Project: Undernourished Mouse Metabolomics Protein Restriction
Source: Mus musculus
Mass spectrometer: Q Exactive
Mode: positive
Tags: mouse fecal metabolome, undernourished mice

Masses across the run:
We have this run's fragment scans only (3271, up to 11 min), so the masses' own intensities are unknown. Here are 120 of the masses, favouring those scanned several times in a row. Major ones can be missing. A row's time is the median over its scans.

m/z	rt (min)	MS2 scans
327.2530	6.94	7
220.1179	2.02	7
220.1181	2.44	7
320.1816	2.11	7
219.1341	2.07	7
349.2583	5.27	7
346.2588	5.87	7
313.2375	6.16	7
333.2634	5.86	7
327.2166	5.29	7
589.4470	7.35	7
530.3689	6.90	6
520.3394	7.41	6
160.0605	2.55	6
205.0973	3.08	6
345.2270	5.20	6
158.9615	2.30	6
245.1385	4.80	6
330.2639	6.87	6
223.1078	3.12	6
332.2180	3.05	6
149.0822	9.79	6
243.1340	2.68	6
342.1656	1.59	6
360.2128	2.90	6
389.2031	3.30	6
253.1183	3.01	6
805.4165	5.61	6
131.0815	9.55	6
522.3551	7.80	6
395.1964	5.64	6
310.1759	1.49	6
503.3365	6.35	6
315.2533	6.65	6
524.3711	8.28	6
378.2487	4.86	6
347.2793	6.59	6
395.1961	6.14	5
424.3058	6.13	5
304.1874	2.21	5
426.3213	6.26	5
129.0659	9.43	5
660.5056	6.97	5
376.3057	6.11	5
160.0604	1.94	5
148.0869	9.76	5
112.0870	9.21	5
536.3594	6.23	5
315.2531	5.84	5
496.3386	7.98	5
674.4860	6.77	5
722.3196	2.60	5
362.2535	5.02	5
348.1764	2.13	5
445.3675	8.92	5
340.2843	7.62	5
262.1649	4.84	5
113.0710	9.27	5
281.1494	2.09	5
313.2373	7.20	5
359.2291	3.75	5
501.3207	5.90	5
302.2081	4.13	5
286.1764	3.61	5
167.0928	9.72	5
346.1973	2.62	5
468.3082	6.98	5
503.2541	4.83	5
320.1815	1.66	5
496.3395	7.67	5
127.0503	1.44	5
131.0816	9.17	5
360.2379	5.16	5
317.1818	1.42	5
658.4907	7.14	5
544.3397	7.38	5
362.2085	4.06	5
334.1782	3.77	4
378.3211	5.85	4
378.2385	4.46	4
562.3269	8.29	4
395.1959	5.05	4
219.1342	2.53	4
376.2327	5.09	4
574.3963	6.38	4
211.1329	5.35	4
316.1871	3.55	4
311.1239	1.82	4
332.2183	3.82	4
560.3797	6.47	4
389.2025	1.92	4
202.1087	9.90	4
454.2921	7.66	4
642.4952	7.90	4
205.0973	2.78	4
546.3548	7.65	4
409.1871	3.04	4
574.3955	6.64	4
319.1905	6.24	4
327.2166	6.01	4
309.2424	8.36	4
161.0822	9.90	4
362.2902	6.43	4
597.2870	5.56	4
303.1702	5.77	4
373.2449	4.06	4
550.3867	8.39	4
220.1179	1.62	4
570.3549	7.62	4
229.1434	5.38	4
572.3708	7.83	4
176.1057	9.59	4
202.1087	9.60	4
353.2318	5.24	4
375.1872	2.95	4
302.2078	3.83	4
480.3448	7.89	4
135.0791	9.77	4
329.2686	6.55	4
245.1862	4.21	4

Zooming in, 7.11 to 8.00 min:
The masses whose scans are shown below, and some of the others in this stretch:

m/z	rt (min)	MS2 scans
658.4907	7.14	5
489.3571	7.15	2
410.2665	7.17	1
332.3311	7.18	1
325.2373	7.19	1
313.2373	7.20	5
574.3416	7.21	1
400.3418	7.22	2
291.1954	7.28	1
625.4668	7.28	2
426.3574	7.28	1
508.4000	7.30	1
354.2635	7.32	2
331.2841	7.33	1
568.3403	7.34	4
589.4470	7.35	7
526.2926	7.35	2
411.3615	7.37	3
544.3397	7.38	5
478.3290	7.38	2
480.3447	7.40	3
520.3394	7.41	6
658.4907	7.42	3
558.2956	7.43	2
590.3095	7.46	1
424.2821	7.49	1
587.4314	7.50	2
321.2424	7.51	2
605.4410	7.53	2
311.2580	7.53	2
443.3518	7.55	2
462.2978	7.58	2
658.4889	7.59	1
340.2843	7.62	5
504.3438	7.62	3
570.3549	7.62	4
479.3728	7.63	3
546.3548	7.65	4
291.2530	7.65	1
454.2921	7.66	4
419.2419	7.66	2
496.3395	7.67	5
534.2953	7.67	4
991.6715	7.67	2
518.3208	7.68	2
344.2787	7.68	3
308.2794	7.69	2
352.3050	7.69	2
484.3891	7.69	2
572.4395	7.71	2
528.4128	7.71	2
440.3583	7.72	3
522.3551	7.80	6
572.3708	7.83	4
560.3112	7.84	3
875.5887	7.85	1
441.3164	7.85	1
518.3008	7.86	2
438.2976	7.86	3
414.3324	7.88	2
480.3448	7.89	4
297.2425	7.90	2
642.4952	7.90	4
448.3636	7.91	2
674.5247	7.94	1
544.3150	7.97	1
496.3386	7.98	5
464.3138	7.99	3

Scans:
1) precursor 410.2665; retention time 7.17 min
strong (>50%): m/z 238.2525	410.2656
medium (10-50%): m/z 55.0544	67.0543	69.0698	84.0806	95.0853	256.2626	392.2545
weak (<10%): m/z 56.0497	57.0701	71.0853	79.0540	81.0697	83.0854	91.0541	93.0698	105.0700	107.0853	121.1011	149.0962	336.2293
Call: Level 3: related to LPE O-18:2, with -C4H6 (-54.0470 Da). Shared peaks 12, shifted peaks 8. Ion C19H41NO6P+, neutral C19H40NO6P. Treat the relationship as a lead only.
Peaks: 410.2656: C19H41NO6P+ (precursor); 392.2545: C19H39NO5P+ loss of H2O; 336.2293: C16H35NO4P+ loss of C3H6O2; 256.2626: C16H34NO+ loss of C3H7O5P; 238.2525: C16H32N+ loss of C3H9O6P; 121.1011: C9H13+; 107.0853: C8H11+; 95.0853: C7H11+; 93.0698: C7H9+; 84.0806: C5H10N+; 83.0854: C6H11+; 81.0697: C6H9+; 79.0540: C6H7+; 71.0853: C5H11+; 69.0698: C5H9+; 67.0543: C5H7+; 57.0701: C4H9+; 56.0497: C3H6N+; 55.0544: C4H7+

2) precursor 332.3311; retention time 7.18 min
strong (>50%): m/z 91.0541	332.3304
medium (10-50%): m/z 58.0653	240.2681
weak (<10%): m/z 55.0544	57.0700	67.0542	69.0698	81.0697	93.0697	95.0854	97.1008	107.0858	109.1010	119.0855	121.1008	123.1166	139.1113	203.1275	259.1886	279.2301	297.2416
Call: Benzyl-dimethyl-tetradecylammonium, CCCCCCCCCCCCCC[N+](C)(C)Cc1ccccc1 or a close isomer (C23H42N, [M]+). Confidence 0.96.
Peaks: 332.3304: C23H42N+ (precursor); 240.2681: C16H34N+ loss of C7H8; 95.0854: C7H11+; 91.0541: C7H7+; 81.0697: C6H9+; 69.0698: C5H9+; 67.0542: C5H7+; 58.0653: C3H8N+

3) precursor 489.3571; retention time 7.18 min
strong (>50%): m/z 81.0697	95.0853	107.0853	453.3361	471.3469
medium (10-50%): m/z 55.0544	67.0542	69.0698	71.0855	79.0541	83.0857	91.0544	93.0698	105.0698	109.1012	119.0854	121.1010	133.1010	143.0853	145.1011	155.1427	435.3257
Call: Ion formula C30H49O5+; adduct and structure open. Confidence 0.99.
Peaks: 471.3469: C30H47O4+ loss of H2O; 453.3361: C30H45O3+ loss of 2 H2O; 435.3257: C30H43O2+ loss of 3 H2O; 155.1427: C10H19O+; 145.1011: C11H13+; 143.0853: C11H11+; 133.1010: C10H13+; 121.1010: C9H13+; 119.0854: C9H11+; 109.1012: C8H13+; 107.0853: C8H11+; 105.0698: C8H9+; 95.0853: C7H11+; 93.0698: C7H9+; 91.0544: C7H7+; 83.0857: C6H11+; 81.0697: C6H9+; 79.0541: C6H7+; 71.0855: C5H11+; 69.0698: C5H9+; 67.0542: C5H7+; 55.0544: C4H7+

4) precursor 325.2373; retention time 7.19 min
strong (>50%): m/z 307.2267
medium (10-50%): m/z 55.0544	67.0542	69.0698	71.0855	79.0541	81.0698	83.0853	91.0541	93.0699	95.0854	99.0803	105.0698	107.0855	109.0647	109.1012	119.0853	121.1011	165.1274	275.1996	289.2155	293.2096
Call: Ion C19H33O4+, likely [M+H]+ of C19H32O4; structure open. Confidence 0.90.
Peaks: 307.2267: C19H31O3+ loss of H2O; 289.2155: C19H29O2+ loss of 2 H2O; 275.1996: C18H27O2+; 165.1274: C11H17O+ loss of C8H16O3; 121.1011: C9H13+; 119.0853: C9H11+; 109.1012: C8H13+; 109.0647: C7H9O+; 107.0855: C8H11+; 105.0698: C8H9+; 99.0803: C6H11O+; 95.0854: C7H11+; 93.0699: C7H9+; 91.0541: C7H7+; 83.0853: C6H11+; 81.0698: C6H9+; 79.0541: C6H7+; 71.0855: C5H11+; 69.0698: C5H9+; 67.0542: C5H7+; 55.0544: C4H7+

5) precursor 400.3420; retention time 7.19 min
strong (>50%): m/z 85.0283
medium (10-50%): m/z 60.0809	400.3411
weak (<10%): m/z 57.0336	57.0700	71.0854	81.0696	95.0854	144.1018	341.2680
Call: Ion formula C23H46NO4+; adduct and structure open. Confidence 1.00.
Peaks: 400.3411: C23H46NO4+ (precursor); 85.0283: C4H5O2+; 60.0809: C3H10N+

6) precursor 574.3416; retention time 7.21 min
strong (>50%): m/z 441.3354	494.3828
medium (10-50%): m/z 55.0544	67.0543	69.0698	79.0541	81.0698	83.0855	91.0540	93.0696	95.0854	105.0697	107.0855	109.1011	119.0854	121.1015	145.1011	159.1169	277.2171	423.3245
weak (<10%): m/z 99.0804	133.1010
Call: Tentative formulas, best first: C29H54NO6P2+ 0.38. Fragments with one fitting formula: 159.1169 C12H15+, 145.1011 C11H13+, 133.1010 C10H13+, 121.1015 C9H13+, 119.0854 C9H11+, 109.1011 C8H13+, 107.0855 C8H11+, 105.0697 C8H9+, 99.0804 C6H11O+, 95.0854 C7H11+, 93.0696 C7H9+, 91.0540 C7H7+, 83.0855 C6H11+, 81.0698 C6H9+, 79.0541 C6H7+, 69.0698 C5H9+, 67.0543 C5H7+, 55.0544 C4H7+.

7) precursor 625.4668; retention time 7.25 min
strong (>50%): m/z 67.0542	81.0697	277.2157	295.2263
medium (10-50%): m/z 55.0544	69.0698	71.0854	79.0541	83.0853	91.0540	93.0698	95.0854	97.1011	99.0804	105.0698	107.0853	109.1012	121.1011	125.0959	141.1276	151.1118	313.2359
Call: Ion formula C36H65O8+; adduct and structure open. Confidence 0.98.
Peaks: 295.2263: C18H31O3+; 277.2157: C18H29O2+; 151.1118: C10H15O+; 141.1276: C9H17O+; 125.0959: C8H13O+; 121.1011: C9H13+; 109.1012: C8H13+; 107.0853: C8H11+; 105.0698: C8H9+; 99.0804: C6H11O+; 97.1011: C7H13+; 95.0854: C7H11+; 93.0698: C7H9+; 91.0540: C7H7+; 83.0853: C6H11+; 81.0697: C6H9+; 79.0541: C6H7+; 71.0854: C5H11+; 69.0698: C5H9+; 67.0542: C5H7+; 55.0544: C4H7+

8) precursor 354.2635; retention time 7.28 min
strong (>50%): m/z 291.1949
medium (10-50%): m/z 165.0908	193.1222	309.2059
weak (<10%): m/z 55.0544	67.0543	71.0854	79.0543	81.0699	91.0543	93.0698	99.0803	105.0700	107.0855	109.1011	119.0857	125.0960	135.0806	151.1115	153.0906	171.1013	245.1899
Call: Ion formula C20H36NO4+; adduct and structure open. Confidence 0.92.
Peaks: 309.2059: C18H29O4+ loss of C2H7N; 291.1949: C18H27O3+; 193.1222: C12H17O2+ loss of C8H19NO2; 165.0908: C10H13O2+ loss of C10H23NO2; 153.0906: C9H13O2+; 151.1115: C10H15O+; 109.1011: C8H13+; 107.0855: C8H11+; 99.0803: C6H11O+; 93.0698: C7H9+; 81.0699: C6H9+; 79.0543: C6H7+; 71.0854: C5H11+; 67.0543: C5H7+; 55.0544: C4H7+

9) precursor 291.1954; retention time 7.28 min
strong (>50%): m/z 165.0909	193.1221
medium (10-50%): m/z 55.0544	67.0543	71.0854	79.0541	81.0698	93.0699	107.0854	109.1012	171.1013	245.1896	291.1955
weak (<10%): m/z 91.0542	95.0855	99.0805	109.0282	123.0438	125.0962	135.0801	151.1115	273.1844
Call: Ion formula C18H27O3+; adduct and structure open. Confidence 0.99.
Peaks: 291.1955: C18H27O3+ (precursor); 273.1844: C18H25O2+ loss of H2O; 245.1896: C17H25O+ loss of CH2O2; 193.1221: C12H17O2+ loss of C6H10O; 171.1013: C9H15O3+ loss of C9H12; 165.0909: C10H13O2+ loss of C8H14O; 151.1115: C10H15O+ loss of C8H12O2; 135.0801: C9H11O+ loss of C9H16O2; 125.0962: C8H13O+ loss of C10H14O2; 123.0438: C7H7O2+ loss of C11H20O; 109.1012: C8H13+ loss of C10H14O3; 109.0282: C6H5O2+ loss of C12H22O; 107.0854: C8H11+ loss of C10H16O3; 99.0805: C6H11O+ loss of C12H16O2; 95.0855: C7H11+ loss of C11H16O3; 93.0699: C7H9+ loss of C11H18O3; 91.0542: C7H7+; 81.0698: C6H9+; 79.0541: C6H7+; 71.0854: C5H11+; 67.0543: C5H7+; 55.0544: C4H7+

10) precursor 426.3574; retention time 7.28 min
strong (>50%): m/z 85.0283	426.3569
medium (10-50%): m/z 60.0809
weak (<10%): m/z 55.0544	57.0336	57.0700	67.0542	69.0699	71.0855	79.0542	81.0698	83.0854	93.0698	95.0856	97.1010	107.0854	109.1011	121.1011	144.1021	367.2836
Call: Ion formula C25H48NO4+; adduct and structure open. Confidence 1.00.
Peaks: 426.3569: C25H48NO4+ (precursor); 85.0283: C4H5O2+; 60.0809: C3H10N+

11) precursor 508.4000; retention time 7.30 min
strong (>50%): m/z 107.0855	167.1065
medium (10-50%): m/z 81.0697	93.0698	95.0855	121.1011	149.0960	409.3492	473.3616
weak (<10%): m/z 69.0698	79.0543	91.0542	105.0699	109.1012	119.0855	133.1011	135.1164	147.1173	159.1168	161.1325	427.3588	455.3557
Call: Ion C30H54NO5+, likely [M+NH4]+ of C30H50O5; structure open. Confidence 0.96.
Peaks: 473.3616: C30H49O4+ loss of H2O + NH3; 167.1065: C10H15O2+; 161.1325: C12H17+; 159.1168: C12H15+; 149.0960: C10H13O+; 147.1173: C11H15+; 135.1164: C10H15+; 133.1011: C10H13+; 121.1011: C9H13+; 119.0855: C9H11+; 109.1012: C8H13+; 107.0855: C8H11+; 105.0699: C8H9+; 95.0855: C7H11+; 93.0698: C7H9+; 91.0542: C7H7+; 81.0697: C6H9+; 79.0543: C6H7+; 69.0698: C5H9+

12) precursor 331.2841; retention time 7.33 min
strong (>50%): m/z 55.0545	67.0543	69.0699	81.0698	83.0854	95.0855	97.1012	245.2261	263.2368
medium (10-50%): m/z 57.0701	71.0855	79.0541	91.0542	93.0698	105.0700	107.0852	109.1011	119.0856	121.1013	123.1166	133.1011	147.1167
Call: Ion C19H39O4+, likely [M+H]+ of C19H38O4; structure open. Confidence 0.99.
Ranked candidates for C19H38O4 [M+H]+: methyl 9,18-dihydroxyoctadecanoate, COC(=O)CCCCCCCC(O)CCCCCCCCCO (0.18); methyl 10,18-dihydroxyoctadecanoate, COC(=O)CCCCCCCCC(O)CCCCCCCCO (0.16); methyl 9,10-dihydroxyoctadecanoate, CCCCCCCCC(O)C(O)CCCCCCCC(=O)OC (0.04); something else (0.62)
Peaks: 263.2368: C18H31O+; 245.2261: C18H29+; 147.1167: C11H15+; 133.1011: C10H13+; 123.1166: C9H15+; 121.1013: C9H13+; 119.0856: C9H11+; 109.1011: C8H13+; 107.0852: C8H11+; 105.0700: C8H9+; 97.1012: C7H13+; 95.0855: C7H11+; 93.0698: C7H9+; 91.0542: C7H7+; 83.0854: C6H11+; 81.0698: C6H9+; 79.0541: C6H7+; 71.0855: C5H11+; 69.0699: C5H9+; 67.0543: C5H7+; 57.0701: C4H9+; 55.0545: C4H7+

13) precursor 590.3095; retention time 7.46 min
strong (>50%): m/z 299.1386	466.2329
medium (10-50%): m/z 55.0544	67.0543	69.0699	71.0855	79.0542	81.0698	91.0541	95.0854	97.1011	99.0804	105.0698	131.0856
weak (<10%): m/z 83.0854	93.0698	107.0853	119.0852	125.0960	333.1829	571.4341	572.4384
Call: Tentative formulas, best first: C27H48N3O9S+ 0.17. Fragments with one fitting formula: 131.0856 C10H11+, 125.0960 C8H13O+, 119.0852 C9H11+, 107.0853 C8H11+, 105.0698 C8H9+, 99.0804 C6H11O+, 97.1011 C7H13+, 95.0854 C7H11+, 93.0698 C7H9+, 91.0541 C7H7+, 83.0854 C6H11+, 81.0698 C6H9+, 79.0542 C6H7+, 71.0855 C5H11+, 69.0699 C5H9+, 67.0543 C5H7+, 55.0544 C4H7+.

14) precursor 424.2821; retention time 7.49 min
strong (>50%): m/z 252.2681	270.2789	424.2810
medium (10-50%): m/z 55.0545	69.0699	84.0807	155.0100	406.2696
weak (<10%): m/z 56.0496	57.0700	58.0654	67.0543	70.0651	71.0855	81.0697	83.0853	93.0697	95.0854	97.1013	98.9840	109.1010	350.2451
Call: Ion C20H43NO6P+, likely [M+H]+ of C20H42NO6P; structure open. Confidence 0.86.
Peaks: 424.2810: C20H43NO6P+ (precursor); 350.2451: C17H37NO4P+ loss of C3H6O2; 270.2789: C17H36NO+ loss of C3H7O5P; 252.2681: C17H34N+ loss of C3H9O6P; 155.0100: C3H8O5P+; 109.1010: C8H13+; 98.9840: H4O4P+; 97.1013: C7H13+; 95.0854: C7H11+; 93.0697: C7H9+; 84.0807: C5H10N+; 83.0853: C6H11+; 81.0697: C6H9+; 71.0855: C5H11+; 70.0651: C4H8N+; 69.0699: C5H9+; 67.0543: C5H7+; 58.0654: C3H8N+; 57.0700: C4H9+; 56.0496: C3H6N+; 55.0545: C4H7+

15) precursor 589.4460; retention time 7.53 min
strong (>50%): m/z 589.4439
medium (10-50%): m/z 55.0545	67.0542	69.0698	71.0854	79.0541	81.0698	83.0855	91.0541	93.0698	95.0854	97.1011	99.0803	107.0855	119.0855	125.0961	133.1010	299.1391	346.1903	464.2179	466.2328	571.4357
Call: Ion formula C36H61O6+; adduct and structure open. This scan alone may not settle the call. Confidence 0.95.
Peaks: 589.4439: C36H61O6+ (precursor); 571.4357: C36H59O5+ loss of H2O; 133.1010: C10H13+; 125.0961: C8H13O+; 119.0855: C9H11+; 107.0855: C8H11+; 99.0803: C6H11O+; 97.1011: C7H13+; 95.0854: C7H11+; 93.0698: C7H9+; 91.0541: C7H7+; 83.0855: C6H11+; 81.0698: C6H9+; 79.0541: C6H7+; 71.0854: C5H11+; 69.0698: C5H9+; 67.0542: C5H7+; 55.0545: C4H7+

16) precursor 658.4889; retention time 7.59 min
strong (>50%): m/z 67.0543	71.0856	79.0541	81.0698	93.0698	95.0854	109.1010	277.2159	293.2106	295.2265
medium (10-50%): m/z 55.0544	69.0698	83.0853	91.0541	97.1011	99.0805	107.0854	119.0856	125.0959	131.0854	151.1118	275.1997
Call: Tentative composition C36H68NO9+. Another ion of the same compound would help confirm this. Confidence 0.54.
Peaks: 295.2265: C18H31O3+; 293.2106: C18H29O3+; 277.2159: C18H29O2+; 275.1997: C18H27O2+; 151.1118: C10H15O+; 131.0854: C10H11+; 125.0959: C8H13O+; 119.0856: C9H11+; 109.1010: C8H13+; 107.0854: C8H11+; 99.0805: C6H11O+; 97.1011: C7H13+; 95.0854: C7H11+; 93.0698: C7H9+; 91.0541: C7H7+; 83.0853: C6H11+; 81.0698: C6H9+; 79.0541: C6H7+; 71.0856: C5H11+; 69.0698: C5H9+; 67.0543: C5H7+; 55.0544: C4H7+

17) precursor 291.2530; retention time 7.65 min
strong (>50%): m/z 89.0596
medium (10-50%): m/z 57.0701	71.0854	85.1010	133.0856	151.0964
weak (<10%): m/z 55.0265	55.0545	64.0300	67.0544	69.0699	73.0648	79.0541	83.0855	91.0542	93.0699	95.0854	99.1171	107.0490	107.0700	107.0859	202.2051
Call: [M+H]+ of C16H34O4; a weak lead is 2-[2-(2-decoxyethoxy)ethoxy]ethanol, CCCCCCCCCCOCCOCCOCCO or something close to it. Confidence 0.53. Likely class: Organooxygen compounds.
Peaks: 151.0964: C6H15O4+ loss of C10H20; 93.0699: C7H9+; 91.0542: C7H7+; 85.1010: C6H13+; 71.0854: C5H11+; 57.0701: C4H9+

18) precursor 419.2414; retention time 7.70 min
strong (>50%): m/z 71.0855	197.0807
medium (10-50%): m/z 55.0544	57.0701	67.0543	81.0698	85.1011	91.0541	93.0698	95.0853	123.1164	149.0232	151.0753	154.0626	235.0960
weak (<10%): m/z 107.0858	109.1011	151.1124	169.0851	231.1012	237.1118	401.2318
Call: Tentative composition C24H35O6+. Confidence 0.71.
Peaks: 401.2318: C24H33O5+ loss of H2O; 237.1118: C13H17O4+ loss of C11H18O2; 235.0960: C13H15O4+ loss of C11H20O2; 231.1012: C14H15O3+ loss of C10H20O3; 197.0807: C10H13O4+; 169.0851: C9H13O3+; 154.0626: C8H10O3+•; 151.1124: C10H15O+; 151.0753: C9H11O2+; 149.0232: C8H5O3+; 123.1164: C9H15+; 109.1011: C8H13+; 107.0858: C8H11+; 95.0853: C7H11+; 93.0698: C7H9+; 91.0541: C7H7+; 85.1011: C6H13+; 81.0698: C6H9+; 71.0855: C5H11+; 67.0543: C5H7+; 57.0701: C4H9+; 55.0544: C4H7+

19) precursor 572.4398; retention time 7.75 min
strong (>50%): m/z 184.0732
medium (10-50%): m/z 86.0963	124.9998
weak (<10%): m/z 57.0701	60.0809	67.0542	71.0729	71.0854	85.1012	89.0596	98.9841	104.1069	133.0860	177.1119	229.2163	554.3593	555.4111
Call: Tentative formulas, best first: C32H59N3NaO4+ 0.08. Fragments with one fitting formula: 89.0596 C4H9O2+, 86.0963 C5H12N+, 60.0809 C3H10N+.

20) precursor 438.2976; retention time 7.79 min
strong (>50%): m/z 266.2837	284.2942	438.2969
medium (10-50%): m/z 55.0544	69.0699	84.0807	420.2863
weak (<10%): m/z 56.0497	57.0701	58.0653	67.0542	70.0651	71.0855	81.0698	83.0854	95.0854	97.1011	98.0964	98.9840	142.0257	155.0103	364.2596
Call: Level 3: C21H44NO6P | [M+H]+ | LPE O-16:1 or isomer.
Peaks: 438.2969: C21H45NO6P+ (precursor); 420.2863: C21H43NO5P+ loss of H2O; 364.2596: C18H39NO4P+ loss of C3H6O2; 284.2942: C18H38NO+ loss of C3H7O5P; 266.2837: C18H36N+ loss of C3H9O6P; 155.0103: C3H8O5P+; 142.0257: C2H9NO4P+; 98.9840: H4O4P+; 98.0964: C6H12N+; 97.1011: C7H13+; 95.0854: C7H11+; 84.0807: C5H10N+; 83.0854: C6H11+; 81.0698: C6H9+

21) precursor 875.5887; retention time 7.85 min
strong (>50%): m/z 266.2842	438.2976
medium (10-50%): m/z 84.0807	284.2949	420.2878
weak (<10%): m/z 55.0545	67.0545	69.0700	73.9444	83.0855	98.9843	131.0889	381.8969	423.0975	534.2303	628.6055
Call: Comes out with scan 20, and together they fit one molecule, C21H44NO6P, as [M+H]+ there and [2M+H]+ here. That would make the ion C42H89N2O12P2+.
Peaks: 438.2976: C21H45NO6P+; 420.2878: C21H43NO5P+; 284.2949: C18H38NO+; 266.2842: C18H36N+; 98.9843: H4O4P+; 84.0807: C5H10N+; 83.0855: C6H11+; 69.0700: C5H9+; 67.0545: C5H7+; 55.0545: C4H7+

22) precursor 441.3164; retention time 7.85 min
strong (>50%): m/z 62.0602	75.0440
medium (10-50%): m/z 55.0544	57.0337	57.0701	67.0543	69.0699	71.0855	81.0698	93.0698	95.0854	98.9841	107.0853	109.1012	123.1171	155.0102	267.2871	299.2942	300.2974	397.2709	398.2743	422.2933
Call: Mass differences fit C2H8NO4P to 300.2974. Fragments with one fitting formula: 123.1171 C9H15+, 109.1012 C8H13+, 107.0853 C8H11+, 95.0854 C7H11+, 93.0698 C7H9+, 81.0698 C6H9+, 75.0440 C3H7O2+, 71.0855 C5H11+, 69.0699 C5H9+, 67.0543 C5H7+, 62.0602 C2H8NO+, 57.0701 C4H9+, 57.0337 C3H5O+, 55.0544 C4H7+.

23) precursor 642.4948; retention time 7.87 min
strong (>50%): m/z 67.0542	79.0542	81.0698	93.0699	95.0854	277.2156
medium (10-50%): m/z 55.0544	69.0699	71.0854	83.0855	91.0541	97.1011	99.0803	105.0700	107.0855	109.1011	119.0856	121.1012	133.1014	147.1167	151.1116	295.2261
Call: Tentative formulas, best first: C36H68NO8+ 0.61. If C36H68NO8+: assigned product ions: 295.2261 C18H31O3+, 277.2156 C18H29O2+, 151.1116 C10H15O+, 147.1167 C11H15+, 133.1014 C10H13+, 121.1012 C9H13+, 119.0856 C9H11+, 109.1011 C8H13+, 107.0855 C8H11+, 105.0700 C8H9+, 99.0803 C6H11O+, 97.1011 C7H13+, 95.0854 C7H11+, 93.0699 C7H9+, 91.0541 C7H7+, 83.0855 C6H11+, 81.0698 C6H9+, 79.0542 C6H7+, 71.0854 C5H11+, 69.0699 C5H9+, 67.0542 C5H7+, 55.0544 C4H7+.

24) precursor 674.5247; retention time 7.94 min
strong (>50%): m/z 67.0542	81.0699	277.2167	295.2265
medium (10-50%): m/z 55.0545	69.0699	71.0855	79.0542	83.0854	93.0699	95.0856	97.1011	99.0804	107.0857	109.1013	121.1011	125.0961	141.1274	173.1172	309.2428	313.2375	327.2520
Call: Fragments with one fitting formula: 173.1172 C9H17O3+, 141.1274 C9H17O+, 125.0961 C8H13O+, 121.1011 C9H13+, 109.1013 C8H13+, 107.0857 C8H11+, 99.0804 C6H11O+, 97.1011 C7H13+, 95.0856 C7H11+, 93.0699 C7H9+, 83.0854 C6H11+, 81.0699 C6H9+, 79.0542 C6H7+, 71.0855 C5H11+, 69.0699 C5H9+, 67.0542 C5H7+, 55.0545 C4H7+.

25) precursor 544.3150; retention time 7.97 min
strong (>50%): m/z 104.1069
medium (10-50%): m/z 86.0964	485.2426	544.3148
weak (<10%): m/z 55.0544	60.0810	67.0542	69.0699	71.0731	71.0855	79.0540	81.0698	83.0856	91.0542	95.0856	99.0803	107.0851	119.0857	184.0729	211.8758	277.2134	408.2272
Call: Tentative formulas, best first: C24H50NO10S+ 0.50. Fragments with one fitting formula: 104.1069 C5H14NO+, 99.0803 C6H11O+, 95.0856 C7H11+, 86.0964 C5H12N+, 81.0698 C6H9+, 69.0699 C5H9+, 67.0542 C5H7+, 60.0810 C3H10N+, 55.0544 C4H7+. Commonly read as 104.1069 (choline), though other structures fit.

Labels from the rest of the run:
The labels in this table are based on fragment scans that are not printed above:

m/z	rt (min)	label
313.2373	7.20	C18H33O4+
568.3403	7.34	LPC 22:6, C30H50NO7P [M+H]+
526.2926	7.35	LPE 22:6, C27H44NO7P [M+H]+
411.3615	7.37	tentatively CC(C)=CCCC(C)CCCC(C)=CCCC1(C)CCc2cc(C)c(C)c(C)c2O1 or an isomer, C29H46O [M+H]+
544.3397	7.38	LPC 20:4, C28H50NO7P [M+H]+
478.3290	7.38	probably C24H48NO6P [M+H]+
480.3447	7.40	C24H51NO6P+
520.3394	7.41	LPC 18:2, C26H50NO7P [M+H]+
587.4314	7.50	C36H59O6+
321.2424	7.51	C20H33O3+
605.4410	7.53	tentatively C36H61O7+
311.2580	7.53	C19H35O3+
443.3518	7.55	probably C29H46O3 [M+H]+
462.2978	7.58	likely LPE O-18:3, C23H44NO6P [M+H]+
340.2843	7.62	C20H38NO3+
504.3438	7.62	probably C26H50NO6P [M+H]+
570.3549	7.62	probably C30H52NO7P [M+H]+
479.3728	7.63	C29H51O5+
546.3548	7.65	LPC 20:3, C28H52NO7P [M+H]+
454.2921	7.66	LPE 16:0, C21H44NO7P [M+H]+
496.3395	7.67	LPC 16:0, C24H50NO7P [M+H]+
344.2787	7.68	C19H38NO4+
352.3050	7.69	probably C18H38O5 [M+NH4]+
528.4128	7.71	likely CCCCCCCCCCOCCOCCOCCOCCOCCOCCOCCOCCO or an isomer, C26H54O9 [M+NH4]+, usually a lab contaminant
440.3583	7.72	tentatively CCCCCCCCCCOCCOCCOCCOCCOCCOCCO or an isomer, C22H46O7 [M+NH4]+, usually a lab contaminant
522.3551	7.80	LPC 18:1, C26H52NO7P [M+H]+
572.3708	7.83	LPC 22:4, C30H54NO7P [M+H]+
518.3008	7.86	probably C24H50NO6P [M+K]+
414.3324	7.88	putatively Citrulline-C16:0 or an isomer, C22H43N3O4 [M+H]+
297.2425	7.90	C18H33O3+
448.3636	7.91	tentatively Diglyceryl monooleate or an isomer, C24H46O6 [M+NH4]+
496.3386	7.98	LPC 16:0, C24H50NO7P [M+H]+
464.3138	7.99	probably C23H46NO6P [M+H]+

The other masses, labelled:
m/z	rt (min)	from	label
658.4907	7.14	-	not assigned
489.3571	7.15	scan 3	C30H49O5+
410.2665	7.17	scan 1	C19H41NO6P+
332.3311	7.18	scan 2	Benzyl-dimethyl-tetradecylammonium or an isomer, C23H42N [M]+, usually a lab contaminant
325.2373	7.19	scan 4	probably C19H32O4 [M+H]+
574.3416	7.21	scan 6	not assigned
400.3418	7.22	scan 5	C23H46NO4+
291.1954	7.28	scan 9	C18H27O3+
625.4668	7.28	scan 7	C36H65O8+
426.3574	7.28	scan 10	C25H48NO4+
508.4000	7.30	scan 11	probably C30H50O5 [M+NH4]+
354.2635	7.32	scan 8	C20H36NO4+
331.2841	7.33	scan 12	probably C19H38O4 [M+H]+
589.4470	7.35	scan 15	probably C36H61O6+
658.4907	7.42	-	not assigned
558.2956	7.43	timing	probably [M+K]+ of the molecule that gives 520.3394 (LPC 18:2)
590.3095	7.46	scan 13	not assigned
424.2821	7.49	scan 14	probably C20H42NO6P [M+H]+
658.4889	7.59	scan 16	tentatively C36H68NO9+
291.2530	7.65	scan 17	tentatively 2-[2-(2-decoxyethoxy)ethoxy]ethanol or an isomer, C16H34O4 [M+H]+, usually a lab contaminant
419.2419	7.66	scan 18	tentatively C24H35O6+
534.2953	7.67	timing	probably [M+K]+ of the molecule that gives 496.3395 (LPC 16:0)
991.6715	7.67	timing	probably [2M+H]+ of the molecule that gives 496.3395 (LPC 16:0)
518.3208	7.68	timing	probably [M+Na]+ of the molecule that gives 496.3395 (LPC 16:0)
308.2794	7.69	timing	probably [M+NH4]+ of the molecule that gives 291.2530 (tentatively 2-[2-(2-decoxyethoxy)ethoxy]ethanol or an isomer), usually a lab contaminant
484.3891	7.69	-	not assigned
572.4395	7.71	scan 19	not assigned
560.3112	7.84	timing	probably [M+K]+ of the molecule that gives 522.3551 (LPC 18:1)
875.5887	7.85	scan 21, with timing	probably [2M+H]+ of the molecule that gives 438.2976 (tentatively LPE O-16:1 or an isomer)
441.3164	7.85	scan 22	not assigned
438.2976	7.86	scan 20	tentatively LPE O-16:1 or an isomer, C21H44NO6P [M+H]+
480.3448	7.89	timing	probably [M+H]+ of the molecule that gives 518.3008 (C24H50NO6P)
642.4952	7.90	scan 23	not assigned
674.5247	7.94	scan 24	not assigned
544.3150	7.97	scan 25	not assigned

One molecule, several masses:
- At 7.41 min, 2 masses probably come from one molecule, LPC 18:2 (C26H50NO7P): 520.3394 [M+H]+ and 558.2956 [M+K]+.
- At 7.65 min, 2 masses probably come from one molecule, tentatively 2-[2-(2-decoxyethoxy)ethoxy]ethanol or an isomer (C16H34O4), usually a lab contaminant: 291.2530 [M+H]+ and 308.2794 [M+NH4]+.
- At 7.67 min, 4 masses probably come from one molecule, LPC 16:0 (C24H50NO7P): 496.3395 [M+H]+, 518.3208 [M+Na]+, 534.2953 [M+K]+ and 991.6715 [2M+H]+.
- At 7.80 min, 2 masses probably come from one molecule, LPC 18:1 (C26H52NO7P): 522.3551 [M+H]+ and 560.3112 [M+K]+.
- At 7.86 min, 2 masses probably come from one molecule, C24H50NO6P: 518.3008 [M+K]+ and 480.3448 [M+H]+.
- At 7.86 min, 2 masses probably come from one molecule, tentatively LPE O-16:1 or an isomer (C21H44NO6P): 438.2976 [M+H]+ and 875.5887 [2M+H]+.